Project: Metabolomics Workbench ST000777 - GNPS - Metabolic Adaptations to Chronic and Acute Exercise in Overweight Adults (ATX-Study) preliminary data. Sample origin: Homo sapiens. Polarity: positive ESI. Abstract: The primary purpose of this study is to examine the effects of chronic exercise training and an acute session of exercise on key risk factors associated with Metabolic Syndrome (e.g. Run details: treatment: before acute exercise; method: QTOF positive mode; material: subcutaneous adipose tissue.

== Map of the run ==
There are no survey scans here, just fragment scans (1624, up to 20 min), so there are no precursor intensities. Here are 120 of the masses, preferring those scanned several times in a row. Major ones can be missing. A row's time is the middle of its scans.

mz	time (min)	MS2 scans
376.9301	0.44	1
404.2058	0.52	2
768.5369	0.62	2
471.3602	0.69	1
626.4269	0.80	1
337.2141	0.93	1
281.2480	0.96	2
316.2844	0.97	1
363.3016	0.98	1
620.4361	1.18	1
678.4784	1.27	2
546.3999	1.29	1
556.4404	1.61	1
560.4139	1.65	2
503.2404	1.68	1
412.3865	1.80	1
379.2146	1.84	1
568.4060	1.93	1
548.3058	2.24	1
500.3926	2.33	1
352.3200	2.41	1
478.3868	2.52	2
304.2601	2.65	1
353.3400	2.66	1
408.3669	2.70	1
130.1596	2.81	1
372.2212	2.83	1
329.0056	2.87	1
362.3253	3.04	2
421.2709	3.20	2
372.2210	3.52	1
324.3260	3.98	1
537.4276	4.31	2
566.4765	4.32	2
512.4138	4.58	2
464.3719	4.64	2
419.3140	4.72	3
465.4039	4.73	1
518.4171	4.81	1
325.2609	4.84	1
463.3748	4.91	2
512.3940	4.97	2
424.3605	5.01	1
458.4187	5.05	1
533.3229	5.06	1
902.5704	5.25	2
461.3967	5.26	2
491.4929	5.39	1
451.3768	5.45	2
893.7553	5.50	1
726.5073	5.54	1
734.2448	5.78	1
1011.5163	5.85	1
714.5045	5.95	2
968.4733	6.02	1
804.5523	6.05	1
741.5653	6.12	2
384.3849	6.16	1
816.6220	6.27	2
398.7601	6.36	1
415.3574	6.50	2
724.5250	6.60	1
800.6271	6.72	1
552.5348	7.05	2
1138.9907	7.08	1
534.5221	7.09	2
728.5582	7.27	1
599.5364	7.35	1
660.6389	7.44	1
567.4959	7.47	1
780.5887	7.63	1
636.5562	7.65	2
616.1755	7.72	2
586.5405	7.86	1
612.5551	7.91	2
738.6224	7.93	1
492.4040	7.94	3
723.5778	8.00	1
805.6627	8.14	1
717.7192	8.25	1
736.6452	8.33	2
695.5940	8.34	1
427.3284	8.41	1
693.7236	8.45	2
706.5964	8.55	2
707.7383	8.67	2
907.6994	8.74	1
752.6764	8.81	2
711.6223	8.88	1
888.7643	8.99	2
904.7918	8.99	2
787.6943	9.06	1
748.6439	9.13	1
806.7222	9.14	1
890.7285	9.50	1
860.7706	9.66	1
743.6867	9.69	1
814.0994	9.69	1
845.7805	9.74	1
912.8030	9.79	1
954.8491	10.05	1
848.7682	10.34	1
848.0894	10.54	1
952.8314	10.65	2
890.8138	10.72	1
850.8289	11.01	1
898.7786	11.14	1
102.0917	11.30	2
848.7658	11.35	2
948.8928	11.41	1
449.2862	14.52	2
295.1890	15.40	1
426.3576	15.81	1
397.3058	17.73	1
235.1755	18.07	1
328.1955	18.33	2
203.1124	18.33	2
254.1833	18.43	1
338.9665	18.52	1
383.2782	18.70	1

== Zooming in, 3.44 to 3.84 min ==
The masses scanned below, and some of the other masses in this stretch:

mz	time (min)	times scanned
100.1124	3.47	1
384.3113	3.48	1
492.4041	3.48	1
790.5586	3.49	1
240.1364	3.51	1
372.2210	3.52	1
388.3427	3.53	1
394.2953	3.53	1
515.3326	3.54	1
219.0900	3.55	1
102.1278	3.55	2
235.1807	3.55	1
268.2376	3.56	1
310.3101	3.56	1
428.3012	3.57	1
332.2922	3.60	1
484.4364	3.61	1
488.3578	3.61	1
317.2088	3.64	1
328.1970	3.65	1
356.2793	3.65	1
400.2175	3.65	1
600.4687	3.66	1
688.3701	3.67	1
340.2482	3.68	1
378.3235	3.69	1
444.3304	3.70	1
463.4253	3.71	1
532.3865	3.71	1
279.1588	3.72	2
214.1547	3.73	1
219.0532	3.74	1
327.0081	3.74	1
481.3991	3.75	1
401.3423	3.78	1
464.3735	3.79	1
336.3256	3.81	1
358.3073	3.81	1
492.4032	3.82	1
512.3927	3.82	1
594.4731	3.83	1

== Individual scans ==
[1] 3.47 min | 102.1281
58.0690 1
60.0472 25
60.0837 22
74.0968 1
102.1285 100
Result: Tentative composition C6H16N+.

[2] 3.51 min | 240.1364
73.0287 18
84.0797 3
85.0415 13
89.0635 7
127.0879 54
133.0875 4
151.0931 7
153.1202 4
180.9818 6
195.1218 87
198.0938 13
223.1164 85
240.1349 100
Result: Tentative composition C14H19NNaO+. Another ion of the same compound would help confirm this. Some main peaks are unassigned, so the spectrum may be mixed.

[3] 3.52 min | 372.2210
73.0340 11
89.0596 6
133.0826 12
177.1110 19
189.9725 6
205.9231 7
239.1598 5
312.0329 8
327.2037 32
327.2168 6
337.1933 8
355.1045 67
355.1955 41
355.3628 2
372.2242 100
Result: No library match. Formula: undetermined. Neutral losses: NH3 to 355.1955. Fragments with one fitting formula: 89.0596 C4H9O2+.

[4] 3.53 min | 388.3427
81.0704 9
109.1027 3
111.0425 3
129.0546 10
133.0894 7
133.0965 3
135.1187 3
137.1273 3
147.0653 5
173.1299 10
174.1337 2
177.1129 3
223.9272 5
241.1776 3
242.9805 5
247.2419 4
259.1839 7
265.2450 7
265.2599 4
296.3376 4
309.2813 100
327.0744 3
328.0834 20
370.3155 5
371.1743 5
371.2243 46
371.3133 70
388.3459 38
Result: Tentatively 2-(2-hydroxyethoxy)ethyl (Z)-octadec-9-enoate, CCCCCCCCC=CCCCCCCCC(=O)OCCOCCO or a related isomer (C22H42O4, [M+NH4]+). Estimated probability 0.56. Likely class: Fatty Acyls.
Assigned peaks: 388.3459 C22H46NO4+ precursor; 371.3133 C22H43O4+; 309.2813 C20H37O2+; 147.0653 C6H11O4+; 129.0546 C6H9O3+; 81.0704 C6H9+

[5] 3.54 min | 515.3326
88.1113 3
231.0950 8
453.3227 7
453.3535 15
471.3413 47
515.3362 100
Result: Tentative composition C29H48NaO6+. This scan alone may not settle the call. Estimated probability 0.68.
Assigned peaks: 515.3362 C29H48NaO6+ precursor; 471.3413 C28H48NaO4+

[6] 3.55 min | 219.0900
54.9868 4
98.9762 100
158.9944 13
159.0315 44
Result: Reads as metal adduct ion. Estimated probability 0.71.

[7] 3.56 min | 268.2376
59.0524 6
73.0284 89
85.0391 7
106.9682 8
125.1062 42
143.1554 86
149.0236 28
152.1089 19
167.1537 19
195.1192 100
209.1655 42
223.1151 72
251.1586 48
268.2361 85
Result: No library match. Formula: undetermined. Neutral losses: C3H9N to 209.1655. Fragments with one fitting formula: 143.1554 C8H19N2+, 85.0391 C3H5N2O+.

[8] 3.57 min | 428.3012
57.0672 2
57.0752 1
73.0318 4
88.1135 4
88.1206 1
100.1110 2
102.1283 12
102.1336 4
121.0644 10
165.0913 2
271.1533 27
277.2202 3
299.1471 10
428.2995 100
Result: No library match. Ranked ion formulas (unconfirmed): C23H42NO6+ 0.48. Fragments with one fitting formula: 102.1283 C6H16N+, 100.1110 C6H14N+, 88.1135 C5H14N+.

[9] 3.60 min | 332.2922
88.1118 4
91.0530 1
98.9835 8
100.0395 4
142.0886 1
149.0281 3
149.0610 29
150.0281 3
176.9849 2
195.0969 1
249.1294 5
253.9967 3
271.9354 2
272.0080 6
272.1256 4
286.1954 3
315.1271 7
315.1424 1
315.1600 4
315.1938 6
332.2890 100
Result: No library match. Formula: undetermined. Fragments with one fitting formula: 100.0395 C4H6NO2+, 88.1118 C5H14N+.

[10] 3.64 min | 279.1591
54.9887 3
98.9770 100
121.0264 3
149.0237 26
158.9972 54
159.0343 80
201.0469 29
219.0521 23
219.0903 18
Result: Likely calcium adduct ion: CaC10H27N2O4+. Estimated probability 0.73.

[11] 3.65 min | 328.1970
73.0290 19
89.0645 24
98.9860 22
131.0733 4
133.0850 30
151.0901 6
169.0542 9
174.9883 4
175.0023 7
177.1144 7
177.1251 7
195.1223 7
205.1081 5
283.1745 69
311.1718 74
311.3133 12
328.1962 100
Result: Tentatively O=COCCOCCOCCOCCOCCOCCO or a related isomer (C13H26O8, [M+NH4]+). Estimated probability 0.52.
Chance of each structure for C13H26O8 [M+NH4]+: O=COCCOCCOCCOCCOCCOCCO 0.40; none of these 0.60
Assigned peaks: 328.1962 C13H30NO8+ precursor; 311.1718 C13H27O8+; 283.1745 C12H27O7+; 195.1223 C8H19O5+; 133.0850 C6H13O3+; 73.0290 C3H5O2+

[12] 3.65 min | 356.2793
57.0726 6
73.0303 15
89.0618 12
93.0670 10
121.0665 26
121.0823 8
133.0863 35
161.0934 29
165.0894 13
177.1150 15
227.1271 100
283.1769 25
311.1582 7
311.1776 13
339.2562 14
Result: Tentative composition C20H38NO4+. Estimated probability 0.89.
Assigned peaks: 339.2562 C20H35O4+; 227.1271 C12H19O4+

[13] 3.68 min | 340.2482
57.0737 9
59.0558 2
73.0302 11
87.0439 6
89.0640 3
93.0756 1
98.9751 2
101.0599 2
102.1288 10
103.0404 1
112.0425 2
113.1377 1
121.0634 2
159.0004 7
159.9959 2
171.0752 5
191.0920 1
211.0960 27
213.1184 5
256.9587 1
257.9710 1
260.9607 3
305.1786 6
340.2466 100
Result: Tentative composition C19H34NO4+.

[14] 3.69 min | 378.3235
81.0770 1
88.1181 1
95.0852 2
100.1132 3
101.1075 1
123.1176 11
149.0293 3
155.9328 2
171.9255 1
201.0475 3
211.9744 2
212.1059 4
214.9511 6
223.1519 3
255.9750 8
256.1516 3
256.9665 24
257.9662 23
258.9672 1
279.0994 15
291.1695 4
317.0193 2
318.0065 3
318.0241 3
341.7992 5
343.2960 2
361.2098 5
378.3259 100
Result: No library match. Formula: undetermined. Fragments with one fitting formula: 123.1176 C9H15+, 101.1075 C5H13N2+, 100.1132 C6H14N+.

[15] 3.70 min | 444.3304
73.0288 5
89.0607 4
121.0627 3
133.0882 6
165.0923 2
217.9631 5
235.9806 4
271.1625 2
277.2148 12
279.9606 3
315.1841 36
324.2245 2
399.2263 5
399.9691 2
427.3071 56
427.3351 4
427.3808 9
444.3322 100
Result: Tentatively CC(C)(C)CC(C)(C)c1ccc(OCCOCCOCCOCCOCCO)cc1 (C24H42O6, [M+NH4]+). This scan alone may not settle the call. Estimated probability 0.67.
Chance of each structure for C24H42O6 [M+NH4]+: CC(C)(C)CC(C)(C)c1ccc(OCCOCCOCCOCCOCCO)cc1 0.67; none of these 0.33
Assigned peaks: 444.3322 C24H46NO6+ precursor; 427.3071 C24H43O6+; 165.0923 C10H13O2+; 73.0288 C3H5O2+

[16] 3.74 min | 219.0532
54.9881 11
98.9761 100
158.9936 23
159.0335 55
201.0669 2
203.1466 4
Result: Reads as metal adduct ion. Estimated probability 0.60.

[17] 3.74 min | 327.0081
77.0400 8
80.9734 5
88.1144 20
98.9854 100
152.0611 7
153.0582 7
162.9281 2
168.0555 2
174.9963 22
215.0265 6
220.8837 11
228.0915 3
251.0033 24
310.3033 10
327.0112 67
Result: Tentative composition C9H19Cl3O4P+. This spectrum alone may not be enough to confirm it.

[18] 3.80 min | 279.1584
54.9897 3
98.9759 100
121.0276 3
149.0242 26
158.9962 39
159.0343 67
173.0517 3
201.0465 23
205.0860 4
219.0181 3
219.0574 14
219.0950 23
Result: Likely calcium adduct ion: CaC10H27N2O4+. Estimated probability 0.73.

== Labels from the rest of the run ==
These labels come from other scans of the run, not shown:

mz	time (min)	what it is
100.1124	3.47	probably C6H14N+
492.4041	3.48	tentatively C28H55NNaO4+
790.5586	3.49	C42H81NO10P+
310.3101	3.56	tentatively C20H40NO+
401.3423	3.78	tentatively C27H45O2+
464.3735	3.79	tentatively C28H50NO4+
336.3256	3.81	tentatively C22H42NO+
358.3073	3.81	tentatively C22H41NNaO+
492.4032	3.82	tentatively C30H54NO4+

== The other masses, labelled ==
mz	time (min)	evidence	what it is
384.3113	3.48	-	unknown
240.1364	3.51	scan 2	tentatively C14H19NNaO+ (the spectrum may be mixed)
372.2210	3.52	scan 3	unknown
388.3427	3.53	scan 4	tentatively 2-(2-hydroxyethoxy)ethyl (Z)-octadec-9-enoate or an isomer, C22H42O4 [M+NH4]+, usually a lab contaminant
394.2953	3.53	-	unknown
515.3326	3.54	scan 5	tentatively C29H48NaO6+
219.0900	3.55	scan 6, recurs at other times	probably a metal adduct ion (perhaps background, or a peak's tail)
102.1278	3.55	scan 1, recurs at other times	tentatively C6H16N+ (perhaps background, or a peak's tail)
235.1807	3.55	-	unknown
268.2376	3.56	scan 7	unknown
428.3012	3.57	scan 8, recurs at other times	unknown (perhaps background, or a peak's tail)
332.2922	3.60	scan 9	unknown
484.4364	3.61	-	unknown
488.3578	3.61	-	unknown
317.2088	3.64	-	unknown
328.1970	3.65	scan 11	tentatively O=COCCOCCOCCOCCOCCOCCO or an isomer, C13H26O8 [M+NH4]+, usually a lab contaminant
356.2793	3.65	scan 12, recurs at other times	tentatively C20H38NO4+ (perhaps background, or a peak's tail)
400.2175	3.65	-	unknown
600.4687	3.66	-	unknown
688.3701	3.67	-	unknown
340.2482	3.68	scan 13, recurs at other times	tentatively C19H34NO4+ (perhaps background, or a peak's tail)
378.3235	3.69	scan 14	unknown
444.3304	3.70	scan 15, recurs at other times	tentatively CC(C)(C)CC(C)(C)c1ccc(OCCOCCOCCOCCOCCO)cc1, C24H42O6 [M+NH4]+, usually a lab contaminant (perhaps background, or a peak's tail)
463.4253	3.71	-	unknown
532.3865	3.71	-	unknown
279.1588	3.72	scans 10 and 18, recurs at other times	probably a calcium adduct ion (perhaps background, or a peak's tail)
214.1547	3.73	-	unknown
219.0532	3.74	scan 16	probably a metal adduct ion
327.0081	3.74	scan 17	tentatively C9H19Cl3O4P+
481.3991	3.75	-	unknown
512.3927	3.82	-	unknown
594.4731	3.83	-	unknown